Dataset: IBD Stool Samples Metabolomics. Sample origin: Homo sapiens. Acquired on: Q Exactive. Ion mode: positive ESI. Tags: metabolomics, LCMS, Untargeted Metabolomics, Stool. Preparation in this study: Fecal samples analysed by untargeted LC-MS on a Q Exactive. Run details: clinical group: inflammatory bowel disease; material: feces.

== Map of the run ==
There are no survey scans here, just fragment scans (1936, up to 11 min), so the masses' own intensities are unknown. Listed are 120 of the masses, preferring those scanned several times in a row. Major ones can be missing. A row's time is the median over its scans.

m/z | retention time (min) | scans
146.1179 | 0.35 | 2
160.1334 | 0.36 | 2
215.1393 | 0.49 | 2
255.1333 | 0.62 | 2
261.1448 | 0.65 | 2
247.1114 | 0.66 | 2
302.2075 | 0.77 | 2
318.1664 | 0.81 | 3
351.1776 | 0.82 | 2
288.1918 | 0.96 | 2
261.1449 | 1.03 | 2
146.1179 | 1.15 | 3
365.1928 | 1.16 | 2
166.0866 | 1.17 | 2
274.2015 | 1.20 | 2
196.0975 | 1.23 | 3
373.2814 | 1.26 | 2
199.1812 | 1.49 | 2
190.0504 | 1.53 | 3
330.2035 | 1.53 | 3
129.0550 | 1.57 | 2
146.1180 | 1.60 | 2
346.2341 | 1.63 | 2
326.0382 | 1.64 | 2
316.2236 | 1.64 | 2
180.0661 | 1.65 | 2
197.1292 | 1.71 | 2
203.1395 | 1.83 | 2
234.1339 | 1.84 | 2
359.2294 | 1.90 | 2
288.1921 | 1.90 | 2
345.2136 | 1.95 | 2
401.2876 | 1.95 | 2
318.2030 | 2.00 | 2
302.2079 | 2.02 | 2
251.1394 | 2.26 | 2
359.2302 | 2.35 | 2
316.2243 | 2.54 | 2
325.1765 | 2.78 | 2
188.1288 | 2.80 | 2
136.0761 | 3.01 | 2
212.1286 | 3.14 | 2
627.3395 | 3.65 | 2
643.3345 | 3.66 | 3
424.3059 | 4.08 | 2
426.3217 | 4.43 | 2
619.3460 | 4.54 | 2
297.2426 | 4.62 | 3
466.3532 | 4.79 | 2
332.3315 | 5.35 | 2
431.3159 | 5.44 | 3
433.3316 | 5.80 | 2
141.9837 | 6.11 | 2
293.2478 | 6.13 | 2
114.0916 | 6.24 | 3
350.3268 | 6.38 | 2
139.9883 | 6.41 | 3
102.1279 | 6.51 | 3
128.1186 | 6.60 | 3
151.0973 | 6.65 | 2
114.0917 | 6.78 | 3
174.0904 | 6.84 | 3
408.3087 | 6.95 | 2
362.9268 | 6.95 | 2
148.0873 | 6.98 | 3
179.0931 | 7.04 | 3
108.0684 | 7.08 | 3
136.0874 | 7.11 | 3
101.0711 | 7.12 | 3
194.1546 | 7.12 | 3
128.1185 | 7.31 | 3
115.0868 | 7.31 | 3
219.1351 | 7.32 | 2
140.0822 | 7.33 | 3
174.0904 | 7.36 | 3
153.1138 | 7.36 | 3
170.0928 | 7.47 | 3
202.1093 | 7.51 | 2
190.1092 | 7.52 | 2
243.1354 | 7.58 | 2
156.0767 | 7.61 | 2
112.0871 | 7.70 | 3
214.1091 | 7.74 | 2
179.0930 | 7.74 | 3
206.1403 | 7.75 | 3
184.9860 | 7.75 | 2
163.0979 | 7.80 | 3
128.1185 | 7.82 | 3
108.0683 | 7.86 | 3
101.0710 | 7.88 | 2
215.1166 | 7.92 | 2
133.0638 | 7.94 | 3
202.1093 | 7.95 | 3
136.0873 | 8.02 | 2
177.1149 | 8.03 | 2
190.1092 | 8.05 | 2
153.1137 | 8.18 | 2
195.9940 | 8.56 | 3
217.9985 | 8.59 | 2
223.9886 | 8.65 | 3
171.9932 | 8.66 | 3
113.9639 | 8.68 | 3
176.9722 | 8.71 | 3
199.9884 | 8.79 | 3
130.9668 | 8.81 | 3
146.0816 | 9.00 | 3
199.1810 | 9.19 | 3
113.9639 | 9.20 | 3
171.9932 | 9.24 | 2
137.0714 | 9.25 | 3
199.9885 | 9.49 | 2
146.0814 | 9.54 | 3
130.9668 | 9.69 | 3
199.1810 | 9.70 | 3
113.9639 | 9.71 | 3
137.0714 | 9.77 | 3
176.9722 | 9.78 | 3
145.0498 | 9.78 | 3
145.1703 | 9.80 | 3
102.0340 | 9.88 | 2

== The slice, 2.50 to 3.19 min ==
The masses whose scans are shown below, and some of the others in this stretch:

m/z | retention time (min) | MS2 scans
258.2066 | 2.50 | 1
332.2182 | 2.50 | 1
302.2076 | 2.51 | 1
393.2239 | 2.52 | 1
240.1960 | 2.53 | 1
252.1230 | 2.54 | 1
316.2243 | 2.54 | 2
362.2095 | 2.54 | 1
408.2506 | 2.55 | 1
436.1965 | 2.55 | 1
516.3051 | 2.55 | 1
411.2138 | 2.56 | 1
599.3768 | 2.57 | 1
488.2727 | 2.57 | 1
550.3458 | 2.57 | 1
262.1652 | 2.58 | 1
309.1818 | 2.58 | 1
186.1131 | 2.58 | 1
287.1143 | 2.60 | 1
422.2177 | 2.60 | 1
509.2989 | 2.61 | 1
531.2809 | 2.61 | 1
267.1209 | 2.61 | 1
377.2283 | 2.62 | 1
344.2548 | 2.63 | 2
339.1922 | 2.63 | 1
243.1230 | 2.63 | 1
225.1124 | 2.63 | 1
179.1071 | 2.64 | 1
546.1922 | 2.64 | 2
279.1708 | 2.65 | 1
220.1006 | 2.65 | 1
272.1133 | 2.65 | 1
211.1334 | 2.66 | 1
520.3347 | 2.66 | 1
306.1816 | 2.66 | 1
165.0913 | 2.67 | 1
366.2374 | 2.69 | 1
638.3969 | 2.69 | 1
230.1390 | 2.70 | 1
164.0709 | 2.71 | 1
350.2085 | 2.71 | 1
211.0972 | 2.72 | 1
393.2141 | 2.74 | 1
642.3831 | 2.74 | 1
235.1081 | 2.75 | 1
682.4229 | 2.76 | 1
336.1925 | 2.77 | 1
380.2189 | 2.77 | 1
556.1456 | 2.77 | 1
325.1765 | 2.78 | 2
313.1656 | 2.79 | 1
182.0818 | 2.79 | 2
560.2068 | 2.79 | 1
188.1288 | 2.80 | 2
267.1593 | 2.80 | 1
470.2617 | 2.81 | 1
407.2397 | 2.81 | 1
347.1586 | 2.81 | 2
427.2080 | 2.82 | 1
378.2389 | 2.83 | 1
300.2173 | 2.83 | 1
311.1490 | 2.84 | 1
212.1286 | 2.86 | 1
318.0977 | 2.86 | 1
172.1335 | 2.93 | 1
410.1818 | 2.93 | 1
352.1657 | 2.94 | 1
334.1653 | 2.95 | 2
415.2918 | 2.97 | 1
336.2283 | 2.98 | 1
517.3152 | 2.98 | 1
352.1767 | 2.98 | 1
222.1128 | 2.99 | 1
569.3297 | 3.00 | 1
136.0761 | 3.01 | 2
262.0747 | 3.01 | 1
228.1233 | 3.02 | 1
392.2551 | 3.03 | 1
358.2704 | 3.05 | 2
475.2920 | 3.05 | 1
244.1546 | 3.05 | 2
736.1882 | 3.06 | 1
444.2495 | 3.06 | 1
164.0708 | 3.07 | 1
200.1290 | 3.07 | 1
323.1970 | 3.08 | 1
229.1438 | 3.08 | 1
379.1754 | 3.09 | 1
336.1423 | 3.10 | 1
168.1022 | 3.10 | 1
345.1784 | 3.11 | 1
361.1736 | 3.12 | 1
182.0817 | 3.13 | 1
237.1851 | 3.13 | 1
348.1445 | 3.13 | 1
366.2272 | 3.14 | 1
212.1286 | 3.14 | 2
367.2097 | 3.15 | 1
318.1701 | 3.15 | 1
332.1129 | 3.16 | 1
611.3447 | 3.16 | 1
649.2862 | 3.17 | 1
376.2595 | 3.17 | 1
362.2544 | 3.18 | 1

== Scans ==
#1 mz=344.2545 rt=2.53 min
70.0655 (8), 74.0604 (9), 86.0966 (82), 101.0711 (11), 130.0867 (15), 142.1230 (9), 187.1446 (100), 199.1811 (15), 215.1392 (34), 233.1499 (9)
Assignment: [M+H]+ of C17H33N3O4; a weak lead is Val-Ile-Ile, CCC(C)C(NC(=O)C(NC(=O)C(N)C(C)C)C(C)CC)C(=O)O or something close to it. Confidence 0.51.
Fragment ions:
  70.0655 C4H8N+
  74.0604 C3H8NO+
  86.0966 C5H12N+
  101.0711 C4H9N2O+
  130.0867 C6H12NO2+
  142.1230 C8H16NO+
  187.1446 C9H19N2O2+ (loss of C8H15NO2)
  199.1811 C11H23N2O+ (loss of C6H11NO3)
  215.1392 C10H19N2O3+ (loss of C7H15NO)
  233.1499 C10H21N2O4+ (loss of C7H13N)

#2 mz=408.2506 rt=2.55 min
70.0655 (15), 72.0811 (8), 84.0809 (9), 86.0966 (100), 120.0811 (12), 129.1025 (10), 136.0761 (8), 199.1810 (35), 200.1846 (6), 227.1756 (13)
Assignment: [M+H]+ of C21H33N3O5; a weak lead is Leu-Ile-Tyr, CCC(C)C(NC(=O)C(N)CC(C)C)C(=O)NC(Cc1ccc(O)cc1)C(=O)O or something close to it. Confidence 0.52. Class: Polypeptides.
Possible structures for C21H33N3O5 [M+H]+ (probability):
  Leu-Ile-Tyr, CCC(C)C(NC(=O)C(N)CC(C)C)C(=O)NC(Cc1ccc(O)cc1)C(=O)O, p=0.05
  Leu-Leu-Tyr, CC(C)CC(N)C(=O)NC(CC(C)C)C(=O)NC(Cc1ccc(O)cc1)C(=O)O, p=0.05
  Ile-Ile-Tyr, CCC(C)C(N)C(=O)NC(C(=O)NC(Cc1ccc(O)cc1)C(=O)O)C(C)CC, p=0.03
  Ile-Leu-Tyr, CCC(C)C(N)C(=O)NC(CC(C)C)C(=O)NC(Cc1ccc(O)cc1)C(=O)O, p=0.03
  other, p=0.84
Fragment ions:
  70.0655 C4H8N+
  72.0811 C4H10N+
  84.0809 C5H10N+
  86.0966 C5H12N+
  120.0811 C8H10N+
  129.1025 C6H13N2O+
  136.0761 C8H10NO+
  199.1810 C11H23N2O+
  227.1756 C12H23N2O2+ (loss of C9H11NO3)

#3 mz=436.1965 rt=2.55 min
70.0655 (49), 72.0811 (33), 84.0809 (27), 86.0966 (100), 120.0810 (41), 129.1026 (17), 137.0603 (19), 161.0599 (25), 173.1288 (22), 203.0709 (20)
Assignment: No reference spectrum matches. Ranked ion formulas (unconfirmed): C21H27N5NaO4+, score 0.09. Low-mass fragments fit 173.1288 C8H17N2O2+, 137.0603 C8H9O2+, 129.1026 C6H13N2O+, 120.0810 C8H10N+, 86.0966 C5H12N+, 84.0809 C5H10N+, 72.0811 C4H10N+, 70.0655 C4H8N+.

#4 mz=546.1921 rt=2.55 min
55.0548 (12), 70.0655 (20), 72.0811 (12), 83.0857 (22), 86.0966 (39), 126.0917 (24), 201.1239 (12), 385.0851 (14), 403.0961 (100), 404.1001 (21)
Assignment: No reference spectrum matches. No formula scored well. Low-mass fragments fit 126.0917 C7H12NO+, 86.0966 C5H12N+, 83.0857 C6H11+, 72.0811 C4H10N+, 70.0655 C4H8N+, 55.0548 C4H7+.

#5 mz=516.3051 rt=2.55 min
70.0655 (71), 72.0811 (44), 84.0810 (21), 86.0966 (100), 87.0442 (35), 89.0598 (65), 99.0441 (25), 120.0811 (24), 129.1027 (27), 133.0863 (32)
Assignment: Ion C23H42N5O8+, likely [M+H]+ of C23H41N5O8; structure open. A better scan would help confirm this. Confidence 0.81.
Fragment ions:
  70.0655 C4H8N+
  72.0811 C4H10N+
  84.0810 C5H10N+
  86.0966 C5H12N+
  87.0442 C4H7O2+
  89.0598 C4H9O2+
  99.0441 C5H7O2+
  120.0811 C8H10N+
  129.1027 C6H13N2O+
  133.0863 C6H13O3+

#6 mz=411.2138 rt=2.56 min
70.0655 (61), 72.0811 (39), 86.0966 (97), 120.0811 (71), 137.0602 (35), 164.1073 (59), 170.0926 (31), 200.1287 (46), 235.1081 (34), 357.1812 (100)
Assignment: Ion C20H31N2O7+, likely [M+H]+ of C20H30N2O7; structure open. Confidence 0.72.
Fragment ions:
  70.0655 C4H8N+
  72.0811 C4H10N+
  86.0966 C5H12N+
  120.0811 C8H10N+
  137.0602 C8H9O2+
  164.1073 C10H14NO+
  200.1287 C10H18NO3+
  235.1081 C12H15N2O3+ (loss of C8H16O4)
  357.1812 C20H25N2O4+ (loss of 3 H2O)

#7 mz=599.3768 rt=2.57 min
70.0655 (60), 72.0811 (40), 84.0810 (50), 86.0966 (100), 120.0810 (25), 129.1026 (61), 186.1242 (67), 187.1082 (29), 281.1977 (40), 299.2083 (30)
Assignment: Ion formula probably C28H51N6O8+. Confidence 0.55.
Fragment ions:
  70.0655 C4H8N+
  72.0811 C4H10N+
  84.0810 C5H10N+
  86.0966 C5H12N+
  120.0810 C8H10N+
  129.1026 C6H13N2O+
  186.1242 C8H16N3O2+
  187.1082 C8H15N2O3+
  281.1977 C14H25N4O2+
  299.2083 C14H27N4O3+

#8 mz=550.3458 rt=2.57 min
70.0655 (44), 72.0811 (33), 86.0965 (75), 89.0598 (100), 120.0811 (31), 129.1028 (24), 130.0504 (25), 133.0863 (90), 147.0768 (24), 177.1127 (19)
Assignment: Ion formula probably C23H52NO13+. Confidence 0.68.
Fragment ions:
  89.0598 C4H9O2+
  133.0863 C6H13O3+
  177.1127 C8H17O4+

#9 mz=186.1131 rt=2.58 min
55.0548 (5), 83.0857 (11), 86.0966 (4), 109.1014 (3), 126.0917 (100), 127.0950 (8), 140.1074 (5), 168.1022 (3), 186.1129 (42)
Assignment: Composition C9H16NO3+; not identified further. Confidence 0.99.
Fragment ions:
  55.0548 C4H7+ (loss of C5H9NO3)
  83.0857 C6H11+ (loss of C3H5NO3)
  126.0917 C7H12NO+ (loss of C2H4O2)
  140.1074 C8H14NO+ (loss of CH2O2)
  186.1129 C9H16NO3+ (precursor)

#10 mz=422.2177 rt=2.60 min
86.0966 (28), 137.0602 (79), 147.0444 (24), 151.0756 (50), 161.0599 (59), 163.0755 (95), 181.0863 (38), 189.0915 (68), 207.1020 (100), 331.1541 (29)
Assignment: Composition C22H32NO7+; not identified further. Confidence 0.99.
Fragment ions:
  137.0602 C8H9O2+
  147.0444 C9H7O2+
  151.0756 C9H11O2+
  161.0599 C10H9O2+
  163.0755 C10H11O2+
  181.0863 C10H13O3+
  189.0915 C12H13O2+
  207.1020 C12H15O3+
  331.1541 C19H23O5+ (loss of C3H9NO2)

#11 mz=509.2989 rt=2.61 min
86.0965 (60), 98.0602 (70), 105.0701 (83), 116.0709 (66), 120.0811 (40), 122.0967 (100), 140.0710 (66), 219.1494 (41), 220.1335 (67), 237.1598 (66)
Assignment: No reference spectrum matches. Ranked ion formulas (unconfirmed): C25H41N4O7+, score 0.15. Low-mass fragments fit 140.0710 C7H10NO2+, 122.0967 C8H12N+, 120.0811 C8H10N+, 116.0709 C5H10NO2+, 105.0701 C8H9+, 98.0602 C5H8NO+, 86.0965 C5H12N+.

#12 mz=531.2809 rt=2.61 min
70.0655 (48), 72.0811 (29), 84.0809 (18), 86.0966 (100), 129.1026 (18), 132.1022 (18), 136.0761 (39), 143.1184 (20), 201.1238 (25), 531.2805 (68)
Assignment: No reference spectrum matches. No formula scored well. Low-mass fragments fit 143.1184 C7H15N2O+, 136.0761 C8H10NO+, 132.1022 C6H14NO2+, 129.1026 C6H13N2O+, 86.0966 C5H12N+, 84.0809 C5H10N+, 72.0811 C4H10N+, 70.0655 C4H8N+.

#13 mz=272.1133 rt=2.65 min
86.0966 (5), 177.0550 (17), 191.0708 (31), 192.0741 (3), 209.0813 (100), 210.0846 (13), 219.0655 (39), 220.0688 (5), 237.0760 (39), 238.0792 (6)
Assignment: Ion C12H18NO6+, likely [M+NH4]+ of C12H14O6; structure open. Confidence 0.99. Class: Phenylpropanoic acids.
Fragment ions:
  177.0550 C10H9O3+
  191.0708 C11H11O3+
  209.0813 C11H13O4+ (loss of CH5NO2)
  219.0655 C12H11O4+ (loss of 2 H2O + NH3)
  237.0760 C12H13O5+ (loss of H2O + NH3)

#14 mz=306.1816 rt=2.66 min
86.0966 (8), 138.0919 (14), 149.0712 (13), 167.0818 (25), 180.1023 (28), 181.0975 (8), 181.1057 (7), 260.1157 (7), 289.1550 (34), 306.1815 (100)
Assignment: Composition C16H24N3O3+; not identified further. Confidence 0.98.
Fragment ions:
  86.0966 C5H12N+
  138.0919 C8H12NO+ (loss of C8H12N2O2)
  149.0712 C8H9N2O+ (loss of C8H15NO2)
  167.0818 C8H11N2O2+ (loss of C8H13NO)
  180.1023 C10H14NO2+ (loss of C6H10N2O)
  181.0975 C9H13N2O2+ (loss of C7H11NO)
  260.1157 C14H16N2O3+•
  289.1550 C16H21N2O3+ (loss of NH3)
  306.1815 C16H24N3O3+ (precursor)

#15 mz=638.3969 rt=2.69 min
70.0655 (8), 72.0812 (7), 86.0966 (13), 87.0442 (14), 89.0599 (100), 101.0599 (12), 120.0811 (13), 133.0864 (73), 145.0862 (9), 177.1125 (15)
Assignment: Ion C27H60NO15+, likely [M+NH4]+ of C27H56O15; structure open. Confidence 0.92. Class: Glycerolipids.
Possible structures for C27H56O15 [M+NH4]+ (probability):
  OCCOCCOCCOCCOCCOCCOCCOCCOCCOCCOCCOCOCCOCCO, p=0.11
  OCCOCCOCCOCCOCCOCCOCC(O)COCCOCCOCCOCCOCCOCCO (in silico), p=0.10
  other, p=0.79
Fragment ions:
  87.0442 C4H7O2+
  89.0599 C4H9O2+
  101.0599 C5H9O2+
  133.0864 C6H13O3+
  145.0862 C7H13O3+
  177.1125 C8H17O4+

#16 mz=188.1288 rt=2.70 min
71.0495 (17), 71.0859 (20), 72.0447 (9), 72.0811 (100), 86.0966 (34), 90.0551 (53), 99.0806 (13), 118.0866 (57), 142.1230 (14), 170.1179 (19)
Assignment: Level 3: related to the [M+H]+ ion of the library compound, CCCC(NC(=O)CC)C(=O)O, with +CH2 (+14.0157 Da). Likely C9H17NO3, observed as [M+H]+. Probably one more CH2 (methylated form or homolog); the site is not known. The scaffold is a hypothesis.
Fragment ions:
  71.0495 C4H7O+ (loss of C5H11NO2)
  71.0859 C5H11+ (loss of C4H7NO3)
  72.0447 C3H6NO+ (loss of C6H12O2)
  72.0811 C4H10N+ (loss of C5H8O3)
  86.0966 C5H12N+ (loss of C4H6O3)
  90.0551 C3H8NO2+ (loss of C6H10O)
  99.0806 C6H11O+ (loss of C3H7NO2)
  118.0866 C5H12NO2+ (loss of C4H6O)
  142.1230 C8H16NO+ (loss of CH2O2)
  170.1179 C9H16NO2+ (loss of H2O)

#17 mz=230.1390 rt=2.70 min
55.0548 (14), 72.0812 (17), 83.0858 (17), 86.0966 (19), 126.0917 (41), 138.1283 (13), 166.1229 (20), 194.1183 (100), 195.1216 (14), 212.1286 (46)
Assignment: Ion C11H20NO4+, likely [M+H]+ of C11H19NO4; structure open. Confidence 0.87.
Fragment ions:
  55.0548 C4H7+ (loss of C7H13NO4)
  72.0812 C4H10N+ (loss of C7H10O4)
  83.0858 C6H11+ (loss of C5H9NO4)
  86.0966 C5H12N+ (loss of C6H8O4)
  126.0917 C7H12NO+ (loss of C4H8O3)
  138.1283 C9H16N+ (loss of C2H4O4)
  166.1229 C10H16NO+ (loss of CH2O2 + H2O)
  194.1183 C11H16NO2+ (loss of 2 H2O)
  212.1286 C11H18NO3+ (loss of H2O)

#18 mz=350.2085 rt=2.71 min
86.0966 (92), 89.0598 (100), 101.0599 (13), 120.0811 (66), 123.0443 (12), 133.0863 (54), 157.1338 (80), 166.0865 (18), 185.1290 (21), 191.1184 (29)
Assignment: Ion C18H28N3O4+, likely [M+H]+ of C18H27N3O4; structure open. Confidence 0.95.
Fragment ions:
  86.0966 C5H12N+
  101.0599 C5H9O2+
  120.0811 C8H10N+
  123.0443 C7H7O2+
  157.1338 C8H17N2O+ (loss of C10H11NO3)
  166.0865 C9H12NO2+ (loss of C9H16N2O2)
  185.1290 C9H17N2O2+ (loss of C9H11NO2)
  191.1184 C11H15N2O+ (loss of C7H13NO3)

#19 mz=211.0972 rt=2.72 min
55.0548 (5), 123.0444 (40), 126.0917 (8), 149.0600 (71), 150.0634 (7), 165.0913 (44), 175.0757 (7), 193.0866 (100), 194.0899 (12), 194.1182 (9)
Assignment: Ion C11H15O4+, likely [M+H]+ of C11H14O4; structure open. Confidence 0.98.
Possible structures for C11H14O4 [M+H]+ (probability):
  O=C(O)CCCCc1cc(O)cc(O)c1, p=0.42
  5-34DiHydroxyPhenylValeric acid, O=C(O)CCCCc1ccc(O)c(O)c1, p=0.08
  other, p=0.50
Fragment ions:
  55.0548 C4H7+ (loss of C7H8O4)
  123.0444 C7H7O2+ (loss of C4H8O2)
  149.0600 C9H9O2+ (loss of C2H6O2)
  165.0913 C10H13O2+ (loss of CH2O2)
  175.0757 C11H11O2+ (loss of 2 H2O)
  193.0866 C11H13O3+ (loss of H2O)

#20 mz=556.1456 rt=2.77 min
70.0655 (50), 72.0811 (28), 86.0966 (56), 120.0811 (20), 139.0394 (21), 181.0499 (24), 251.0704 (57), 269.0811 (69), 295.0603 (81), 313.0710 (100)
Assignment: Composition C27H26NO12+; not identified further. Confidence 0.99.
Fragment ions:
  139.0394 C7H7O3+
  181.0499 C9H9O4+
  251.0704 C16H11O3+
  269.0811 C16H13O4+
  295.0603 C17H11O5+
  313.0710 C17H13O6+

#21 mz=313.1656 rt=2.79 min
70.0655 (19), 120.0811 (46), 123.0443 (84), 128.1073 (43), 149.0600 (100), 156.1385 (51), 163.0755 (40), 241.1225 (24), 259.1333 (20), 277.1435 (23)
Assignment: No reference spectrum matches. No formula scored well. Mass differences fit 3 H2O to 259.1333. Low-mass fragments fit 156.1385 C9H18NO+, 128.1073 C7H14NO+, 123.0443 C7H7O2+, 120.0811 C8H10N+, 70.0655 C4H8N+.

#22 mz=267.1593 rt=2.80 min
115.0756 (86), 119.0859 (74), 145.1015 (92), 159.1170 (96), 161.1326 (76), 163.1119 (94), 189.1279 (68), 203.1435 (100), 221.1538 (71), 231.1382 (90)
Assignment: Formula only (level 4): ion C15H23O4+; adduct uncertain.
Fragment ions:
  115.0756 C6H11O2+ (loss of C9H12O2)
  119.0859 C9H11+ (loss of C6H12O4)
  145.1015 C11H13+ (loss of C4H10O4)
  159.1170 C12H15+ (loss of C3H8O4)
  161.1326 C12H17+ (loss of C3H6O4)
  163.1119 C11H15O+ (loss of C4H8O3)
  189.1279 C13H17O+ (loss of C2H6O3)
  203.1435 C14H19O+ (loss of CH2O2 + H2O)
  221.1538 C14H21O2+ (loss of CH2O2)
  231.1382 C15H19O2+ (loss of 2 H2O)

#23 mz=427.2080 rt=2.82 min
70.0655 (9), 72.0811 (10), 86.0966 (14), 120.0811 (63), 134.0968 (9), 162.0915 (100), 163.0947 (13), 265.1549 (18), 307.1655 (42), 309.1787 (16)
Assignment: Ion C20H31N2O8+, likely [M+H]+ of C20H30N2O8; structure open. Confidence 0.95. Class: Carboxylic acids and derivatives.
Fragment ions:
  70.0655 C4H8N+
  72.0811 C4H10N+
  86.0966 C5H12N+
  120.0811 C8H10N+
  134.0968 C9H12N+
  162.0915 C10H12NO+
  265.1549 C14H21N2O3+ (loss of C6H10O5)
  307.1655 C16H23N2O4+ (loss of C4H8O4)

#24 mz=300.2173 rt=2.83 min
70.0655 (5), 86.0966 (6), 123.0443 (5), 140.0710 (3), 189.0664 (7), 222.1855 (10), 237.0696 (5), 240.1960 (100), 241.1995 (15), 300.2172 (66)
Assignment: Ion C16H30NO4+, likely [M+H]+ of C16H29NO4; structure open. Confidence 0.83.
Possible structures for C16H29NO4 [M+H]+ (probability):
  CC(=O)OC1CCC(CCCCCCCC(=O)O)NC1C (in silico), p=0.14
  CCCCCC=CCCCNC(C(=O)O)C(C)OC(C)=O, p=0.10
  10-methoxy-10-oxo-9-piperidin-1-yldecanoic acid, COC(=O)C(CCCCCCCC(=O)O)N1CCCCC1, p=0.03
  other, p=0.73
Fragment ions:
  70.0655 C4H8N+
  86.0966 C5H12N+
  123.0443 C7H7O2+
  222.1855 C14H24NO+ (loss of C2H6O3)
  240.1960 C14H26NO2+ (loss of C2H4O2)
  300.2172 C16H30NO4+ (precursor)

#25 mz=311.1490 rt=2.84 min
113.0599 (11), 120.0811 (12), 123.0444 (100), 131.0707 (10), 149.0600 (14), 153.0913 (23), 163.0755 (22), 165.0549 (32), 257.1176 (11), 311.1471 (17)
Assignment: Formula C16H22O6 ([M+H]+), rings plus double bonds: 6. No structure assigned.
Fragment ions:
  113.0599 C6H9O2+ (loss of C10H14O4)
  123.0444 C7H7O2+ (loss of C9H16O4)
  131.0707 C6H11O3+ (loss of C10H12O3)
  149.0600 C9H9O2+ (loss of C7H14O4)
  153.0913 C9H13O2+ (loss of C7H10O4)
  163.0755 C10H11O2+ (loss of C6H12O4)
  165.0549 C9H9O3+ (loss of C7H14O3)
  257.1176 C16H17O3+ (loss of 3 H2O)
  311.1471 C16H23O6+ (precursor)

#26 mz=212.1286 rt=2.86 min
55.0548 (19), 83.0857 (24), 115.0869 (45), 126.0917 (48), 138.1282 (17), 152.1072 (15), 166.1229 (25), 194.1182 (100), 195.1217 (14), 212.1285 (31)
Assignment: Ion C11H18NO3+, likely [M+H]+ of C11H17NO3; structure open. Confidence 0.82.
Fragment ions:
  55.0548 C4H7+ (loss of C7H11NO3)
  83.0857 C6H11+ (loss of C5H7NO3)
  126.0917 C7H12NO+ (loss of C4H6O2)
  138.1282 C9H16N+ (loss of C2H2O3)
  152.1072 C9H14NO+ (loss of C2H4O2)
  166.1229 C10H16NO+ (loss of CH2O2)
  194.1182 C11H16NO2+ (loss of H2O)
  212.1285 C11H18NO3+ (precursor)

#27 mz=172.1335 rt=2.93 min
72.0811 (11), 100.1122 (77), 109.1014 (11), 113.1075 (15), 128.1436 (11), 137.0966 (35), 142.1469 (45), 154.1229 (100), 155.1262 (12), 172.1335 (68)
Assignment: Likely gabapentin, NCC1(CC(=O)O)CCCCC1 or a close isomer (C9H17NO2, [M+H]+). Confidence 0.89.
Possible structures for C9H17NO2 [M+H]+ (probability):
  gabapentin, NCC1(CC(=O)O)CCCCC1, p=0.46
  other, p=0.54
Fragment ions:
  72.0811 C4H10N+ (loss of C5H8O2)
  100.1122 C6H14N+ (loss of C3H4O2)
  109.1014 C8H13+ (loss of CH5NO2)
  128.1436 C8H18N+ (loss of CO2)
  137.0966 C9H13O+ (loss of H2O + NH3)
  154.1229 C9H16NO+ (loss of H2O)
  172.1335 C9H18NO2+ (precursor)

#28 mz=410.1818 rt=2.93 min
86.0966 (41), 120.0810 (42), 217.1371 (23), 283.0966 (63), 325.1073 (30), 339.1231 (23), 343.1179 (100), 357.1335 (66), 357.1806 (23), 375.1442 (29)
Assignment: Composition C20H28NO8+; not identified further. Confidence 0.98.
Fragment ions:
  283.0966 C17H15O4+
  325.1073 C19H17O5+
  339.1231 C20H19O5+
  343.1179 C19H19O6+
  357.1335 C20H21O6+ (loss of 2 H2O + NH3)
  375.1442 C20H23O7+ (loss of H2O + NH3)

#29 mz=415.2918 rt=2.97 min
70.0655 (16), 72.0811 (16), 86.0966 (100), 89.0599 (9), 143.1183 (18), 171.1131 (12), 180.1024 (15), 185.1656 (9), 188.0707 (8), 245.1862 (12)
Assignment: Ion C20H39N4O5+, likely [M+H]+ of C20H38N4O5; structure open. Confidence 0.92.
Fragment ions:
  70.0655 C4H8N+
  72.0811 C4H10N+
  86.0966 C5H12N+
  143.1183 C7H15N2O+
  171.1131 C8H15N2O2+
  180.1024 C10H14NO2+
  185.1656 C10H21N2O+
  188.0707 C11H10NO2+
  245.1862 C12H25N2O3+ (loss of C8H14N2O2)

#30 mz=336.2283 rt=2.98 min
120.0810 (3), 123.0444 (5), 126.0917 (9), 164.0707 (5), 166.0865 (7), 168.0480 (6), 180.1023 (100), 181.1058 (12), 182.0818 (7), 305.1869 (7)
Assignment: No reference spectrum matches. Ranked ion formulas (unconfirmed): C18H30N3O3+, score 0.39. Low-mass fragments fit 126.0917 C7H12NO+.

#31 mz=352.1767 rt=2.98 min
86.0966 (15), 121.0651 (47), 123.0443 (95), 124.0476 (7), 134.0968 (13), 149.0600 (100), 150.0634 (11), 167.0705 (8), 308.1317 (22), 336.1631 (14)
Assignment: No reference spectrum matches. Ranked ion formulas (unconfirmed): C18H26NO6+, score 0.50. Assuming C18H26NO6+: assigned ions: 167.0705 C9H11O3+, 149.0600 C9H9O2+, 134.0968 C9H12N+, 123.0443 C7H7O2+, 121.0651 C8H9O+, 86.0966 C5H12N+.

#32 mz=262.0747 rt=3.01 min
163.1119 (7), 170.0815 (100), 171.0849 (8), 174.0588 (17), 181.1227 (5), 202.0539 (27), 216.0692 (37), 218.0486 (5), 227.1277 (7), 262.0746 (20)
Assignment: Ion formula probably C10H16NO5S+. Confidence 0.75.
Fragment ions:
  170.0815 C8H12NO3+ (loss of C2H4O2S)
  174.0588 C7H12NO2S+ (loss of C3H4O3)
  202.0539 C8H12NO3S+ (loss of C2H4O2)
  216.0692 C9H14NO3S+ (loss of CH2O2)
  218.0486 C8H12NO4S+ (loss of C2H4O)
  262.0746 C10H16NO5S+ (precursor)

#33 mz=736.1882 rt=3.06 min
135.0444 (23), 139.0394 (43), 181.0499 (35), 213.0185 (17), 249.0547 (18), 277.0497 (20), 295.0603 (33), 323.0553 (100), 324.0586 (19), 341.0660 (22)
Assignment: Composition C36H34NO16+; not identified further. Confidence 1.00. Class: 2-arylbenzofuran flavonoids.
Fragment ions:
  135.0444 C8H7O2+
  139.0394 C7H7O3+
  181.0499 C9H9O4+
  249.0547 C16H9O3+
  277.0497 C17H9O4+
  295.0603 C17H11O5+
  323.0553 C18H11O6+
  341.0660 C18H13O7+

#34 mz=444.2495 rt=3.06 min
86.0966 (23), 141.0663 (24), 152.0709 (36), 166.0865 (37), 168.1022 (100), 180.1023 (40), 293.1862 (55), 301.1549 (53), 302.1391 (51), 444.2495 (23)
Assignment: Ion formula probably C24H34N3O5+. Confidence 0.78.
Fragment ions:
  86.0966 C5H12N+
  141.0663 C6H9N2O2+
  152.0709 C8H10NO2+
  166.0865 C9H12NO2+
  168.1022 C9H14NO2+
  180.1023 C10H14NO2+
  293.1862 C16H25N2O3+ (loss of C8H9NO2)
  301.1549 C17H21N2O3+ (loss of C7H13NO2)
  302.1391 C17H20NO4+ (loss of C7H14N2O)
  444.2495 C24H34N3O5+ (precursor)

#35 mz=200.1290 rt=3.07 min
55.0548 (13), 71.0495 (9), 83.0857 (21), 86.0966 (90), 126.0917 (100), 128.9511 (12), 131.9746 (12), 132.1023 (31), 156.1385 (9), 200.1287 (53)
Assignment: Composition C10H18NO3+; not identified further. Confidence 0.97.
Fragment ions:
  55.0548 C4H7+ (loss of C6H11NO3)
  71.0495 C4H7O+ (loss of C6H11NO2)
  83.0857 C6H11+ (loss of C4H7NO3)
  86.0966 C5H12N+ (loss of C5H6O3)
  126.0917 C7H12NO+ (loss of C3H6O2)
  132.1023 C6H14NO2+ (loss of C4H4O)
  156.1385 C9H18NO+ (loss of CO2)
  200.1287 C10H18NO3+ (precursor)

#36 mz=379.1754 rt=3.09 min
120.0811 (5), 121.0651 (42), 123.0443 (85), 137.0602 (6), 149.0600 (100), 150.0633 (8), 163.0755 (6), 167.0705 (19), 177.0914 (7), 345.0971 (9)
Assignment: Ion C20H27O7+, likely [M+H]+ of C20H26O7; structure open. Confidence 0.94.
Fragment ions:
  121.0651 C8H9O+
  123.0443 C7H7O2+
  137.0602 C8H9O2+
  149.0600 C9H9O2+
  163.0755 C10H11O2+
  167.0705 C9H11O3+
  177.0914 C11H13O2+

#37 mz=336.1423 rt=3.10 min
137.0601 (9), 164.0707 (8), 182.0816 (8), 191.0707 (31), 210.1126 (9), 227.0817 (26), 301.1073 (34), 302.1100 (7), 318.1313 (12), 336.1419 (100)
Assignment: Composition C15H23NNaO6+; not identified further. Another ion of the same compound would help confirm this. Confidence 0.94.
Fragment ions:
  137.0601 C8H9O2+ (loss of C7H14NNaO4)
  164.0707 C9H10NO2+ (loss of C6H13NaO4)
  182.0816 C9H12NO3+ (loss of C6H11NaO3)
  191.0707 C11H11O3+
  210.1126 C11H16NO3+ (loss of C4H7NaO3)
  318.1313 C15H21NNaO5+ (loss of H2O)
  336.1419 C15H23NNaO6+ (precursor)

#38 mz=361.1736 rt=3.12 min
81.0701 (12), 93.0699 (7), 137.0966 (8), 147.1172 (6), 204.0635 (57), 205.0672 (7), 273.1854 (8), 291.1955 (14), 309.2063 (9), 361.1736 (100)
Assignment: Composition C17H26N2NaO5+; not identified further. Another ion of the same compound would help confirm this. Confidence 0.95.
Fragment ions:
  81.0701 C6H9+
  93.0699 C7H9+
  137.0966 C9H13O+
  147.1172 C11H15+
  204.0635 C9H11NNaO3+ (loss of C8H15NO2)
  361.1736 C17H26N2NaO5+ (precursor)

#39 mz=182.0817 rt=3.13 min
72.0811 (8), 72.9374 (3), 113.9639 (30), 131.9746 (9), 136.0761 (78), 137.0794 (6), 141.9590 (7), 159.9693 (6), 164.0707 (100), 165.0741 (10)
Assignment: Ion C9H12NO3+, likely [M+H]+ of C9H11NO3; structure open. Confidence 0.90.
Fragment ions:
  136.0761 C8H10NO+ (loss of CH2O2)
  164.0707 C9H10NO2+ (loss of H2O)

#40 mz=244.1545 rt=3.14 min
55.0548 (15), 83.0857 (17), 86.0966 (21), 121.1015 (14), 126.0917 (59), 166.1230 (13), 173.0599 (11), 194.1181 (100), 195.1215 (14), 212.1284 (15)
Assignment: Composition C12H22NO4+; not identified further. Confidence 0.99.
Fragment ions:
  55.0548 C4H7+ (loss of C8H15NO4)
  83.0857 C6H11+ (loss of C6H11NO4)
  86.0966 C5H12N+ (loss of C7H10O4)
  121.1015 C9H13+ (loss of C3H9NO4)
  126.0917 C7H12NO+ (loss of C5H10O3)
  166.1230 C10H16NO+ (loss of C2H6O3)
  194.1181 C11H16NO2+
  212.1284 C11H18NO3+ (loss of CH4O)

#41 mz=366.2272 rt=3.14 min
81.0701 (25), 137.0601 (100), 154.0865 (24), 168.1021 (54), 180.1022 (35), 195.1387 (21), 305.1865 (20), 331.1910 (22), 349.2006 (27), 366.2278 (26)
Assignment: Composition C20H32NO5+; not identified further. Confidence 0.98.
Fragment ions:
  81.0701 C6H9+
  137.0601 C8H9O2+
  154.0865 C8H12NO2+
  168.1021 C9H14NO2+ (loss of C11H18O3)
  180.1022 C10H14NO2+ (loss of C10H18O3)
  195.1387 C12H19O2+ (loss of C8H13NO3)
  331.1910 C20H27O4+ (loss of H2O + NH3)
  349.2006 C20H29O5+ (loss of NH3)
  366.2278 C20H32NO5+ (precursor)

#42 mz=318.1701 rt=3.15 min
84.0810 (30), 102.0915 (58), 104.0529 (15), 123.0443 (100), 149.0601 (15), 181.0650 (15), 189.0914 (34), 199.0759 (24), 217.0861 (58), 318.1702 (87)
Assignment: Ion formula probably C18H24NO4+. Confidence 0.65.
Fragment ions:
  84.0810 C5H10N+
  102.0915 C5H12NO+
  123.0443 C7H7O2+ (loss of C11H17NO2)
  149.0601 C9H9O2+ (loss of C9H15NO2)
  189.0914 C12H13O2+ (loss of C6H11NO2)
  199.0759 C13H11O2+ (loss of C5H13NO2)
  217.0861 C13H13O3+ (loss of C5H11NO)
  318.1702 C18H24NO4+ (precursor)

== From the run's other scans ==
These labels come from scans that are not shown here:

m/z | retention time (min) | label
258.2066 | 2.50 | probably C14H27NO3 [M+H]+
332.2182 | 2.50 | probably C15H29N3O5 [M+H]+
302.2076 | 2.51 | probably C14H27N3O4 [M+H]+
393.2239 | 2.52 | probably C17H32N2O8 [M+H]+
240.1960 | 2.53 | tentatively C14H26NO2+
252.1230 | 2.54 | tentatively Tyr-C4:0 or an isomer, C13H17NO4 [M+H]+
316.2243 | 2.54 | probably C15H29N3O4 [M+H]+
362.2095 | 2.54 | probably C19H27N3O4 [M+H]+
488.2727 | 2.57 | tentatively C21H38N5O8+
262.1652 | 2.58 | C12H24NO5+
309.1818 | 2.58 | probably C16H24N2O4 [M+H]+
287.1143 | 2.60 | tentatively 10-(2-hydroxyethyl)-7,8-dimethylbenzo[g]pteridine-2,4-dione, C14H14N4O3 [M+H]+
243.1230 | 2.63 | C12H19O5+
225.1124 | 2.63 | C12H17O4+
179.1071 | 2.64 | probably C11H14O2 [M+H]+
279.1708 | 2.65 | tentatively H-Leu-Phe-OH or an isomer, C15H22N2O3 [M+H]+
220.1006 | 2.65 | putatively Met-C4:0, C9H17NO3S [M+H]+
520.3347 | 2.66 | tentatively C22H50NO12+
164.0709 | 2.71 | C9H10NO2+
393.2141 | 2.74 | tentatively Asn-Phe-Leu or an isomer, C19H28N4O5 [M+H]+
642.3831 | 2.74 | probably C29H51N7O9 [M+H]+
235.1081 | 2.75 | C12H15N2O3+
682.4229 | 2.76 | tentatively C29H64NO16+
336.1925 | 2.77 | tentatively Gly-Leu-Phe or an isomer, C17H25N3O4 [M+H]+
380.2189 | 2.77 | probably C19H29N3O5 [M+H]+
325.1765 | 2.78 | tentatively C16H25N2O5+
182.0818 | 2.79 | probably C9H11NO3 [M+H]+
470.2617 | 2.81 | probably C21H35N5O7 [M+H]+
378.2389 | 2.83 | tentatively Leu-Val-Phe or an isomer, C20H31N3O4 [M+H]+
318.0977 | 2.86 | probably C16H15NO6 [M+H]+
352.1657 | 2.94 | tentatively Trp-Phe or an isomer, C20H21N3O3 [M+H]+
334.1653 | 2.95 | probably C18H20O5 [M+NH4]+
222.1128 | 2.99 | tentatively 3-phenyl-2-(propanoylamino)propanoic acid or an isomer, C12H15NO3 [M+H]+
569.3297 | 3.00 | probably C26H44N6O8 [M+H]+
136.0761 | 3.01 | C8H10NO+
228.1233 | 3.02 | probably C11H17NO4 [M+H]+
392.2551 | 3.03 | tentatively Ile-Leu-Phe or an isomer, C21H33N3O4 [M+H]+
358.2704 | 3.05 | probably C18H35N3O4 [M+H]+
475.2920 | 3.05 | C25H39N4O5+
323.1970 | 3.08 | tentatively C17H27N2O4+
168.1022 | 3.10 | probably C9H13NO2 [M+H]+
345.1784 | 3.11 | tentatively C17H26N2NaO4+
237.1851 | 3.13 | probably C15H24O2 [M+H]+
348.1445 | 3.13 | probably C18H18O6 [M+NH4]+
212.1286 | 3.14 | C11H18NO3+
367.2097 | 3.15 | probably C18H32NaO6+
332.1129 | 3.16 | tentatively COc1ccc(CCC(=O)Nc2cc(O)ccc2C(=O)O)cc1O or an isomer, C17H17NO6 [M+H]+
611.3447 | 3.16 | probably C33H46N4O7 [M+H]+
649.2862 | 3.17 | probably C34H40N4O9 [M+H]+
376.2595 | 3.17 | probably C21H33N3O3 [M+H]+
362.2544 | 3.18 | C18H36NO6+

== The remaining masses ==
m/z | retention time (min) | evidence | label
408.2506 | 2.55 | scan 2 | tentatively Leu-Ile-Tyr or an isomer, C21H33N3O5 [M+H]+
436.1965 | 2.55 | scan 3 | not assigned
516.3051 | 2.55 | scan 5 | probably C23H41N5O8 [M+H]+
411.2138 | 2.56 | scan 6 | probably C20H30N2O7 [M+H]+
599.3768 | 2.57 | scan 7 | tentatively C28H51N6O8+
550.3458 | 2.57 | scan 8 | tentatively C23H52NO13+
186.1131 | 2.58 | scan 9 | C9H16NO3+
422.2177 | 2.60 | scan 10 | C22H32NO7+
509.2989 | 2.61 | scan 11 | not assigned
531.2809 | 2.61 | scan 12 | not assigned
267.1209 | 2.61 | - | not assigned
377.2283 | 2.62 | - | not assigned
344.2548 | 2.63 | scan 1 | tentatively Val-Ile-Ile or an isomer, C17H33N3O4 [M+H]+
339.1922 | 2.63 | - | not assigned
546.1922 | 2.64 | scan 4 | not assigned
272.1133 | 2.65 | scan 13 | probably C12H14O6 [M+NH4]+
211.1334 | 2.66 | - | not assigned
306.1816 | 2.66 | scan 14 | C16H24N3O3+
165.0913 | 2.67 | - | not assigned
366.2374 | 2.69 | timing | probably [M+Na]+ of the molecule that gives 344.2548 (tentatively Val-Ile-Ile or an isomer)
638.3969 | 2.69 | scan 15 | probably C27H56O15 [M+NH4]+
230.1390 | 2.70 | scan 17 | probably C11H19NO4 [M+H]+
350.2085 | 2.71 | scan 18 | probably C18H27N3O4 [M+H]+
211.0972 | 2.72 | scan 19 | probably C11H14O4 [M+H]+
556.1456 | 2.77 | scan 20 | C27H26NO12+
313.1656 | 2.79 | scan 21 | not assigned
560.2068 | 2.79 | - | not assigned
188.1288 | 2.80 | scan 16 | probably C9H17NO3 [M+H]+
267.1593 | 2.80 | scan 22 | C15H23O4+
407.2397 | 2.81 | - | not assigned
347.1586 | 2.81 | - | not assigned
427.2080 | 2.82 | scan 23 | probably C20H30N2O8 [M+H]+
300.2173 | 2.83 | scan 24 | probably C16H29NO4 [M+H]+
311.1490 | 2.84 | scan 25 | probably C16H22O6 [M+H]+
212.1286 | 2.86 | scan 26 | probably C11H17NO3 [M+H]+
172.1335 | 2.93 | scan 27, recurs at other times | likely gabapentin or an isomer, C9H17NO2 [M+H]+ (perhaps background, or a peak's tail)
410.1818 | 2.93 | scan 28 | C20H28NO8+
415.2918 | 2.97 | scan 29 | probably C20H38N4O5 [M+H]+
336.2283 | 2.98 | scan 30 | not assigned
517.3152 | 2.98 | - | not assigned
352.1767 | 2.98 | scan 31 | not assigned
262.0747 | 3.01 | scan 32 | tentatively C10H16NO5S+
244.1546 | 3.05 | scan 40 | C12H22NO4+
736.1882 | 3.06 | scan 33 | C36H34NO16+
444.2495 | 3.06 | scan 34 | tentatively C24H34N3O5+
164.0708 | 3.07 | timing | probably [M+H-H2O]+ of the molecule that gives 182.0817 (C9H11NO3)
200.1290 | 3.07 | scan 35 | C10H18NO3+
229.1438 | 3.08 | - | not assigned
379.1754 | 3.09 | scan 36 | probably C20H26O7 [M+H]+
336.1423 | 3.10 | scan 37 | probably C15H23NNaO6+
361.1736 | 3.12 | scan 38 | probably C17H26N2NaO5+
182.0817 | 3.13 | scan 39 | probably C9H11NO3 [M+H]+
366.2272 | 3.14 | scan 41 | C20H32NO5+
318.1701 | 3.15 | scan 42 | tentatively C18H24NO4+

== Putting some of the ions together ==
- At 2.63 min, 2 masses probably come from one molecule, tentatively Val-Ile-Ile or an isomer (C17H33N3O4): 344.2548 [M+H]+ and 366.2374 [M+Na]+.
- At 3.13 min, 2 masses probably come from one molecule, C9H11NO3: 182.0817 [M+H]+ and 164.0708 [M+H-H2O]+.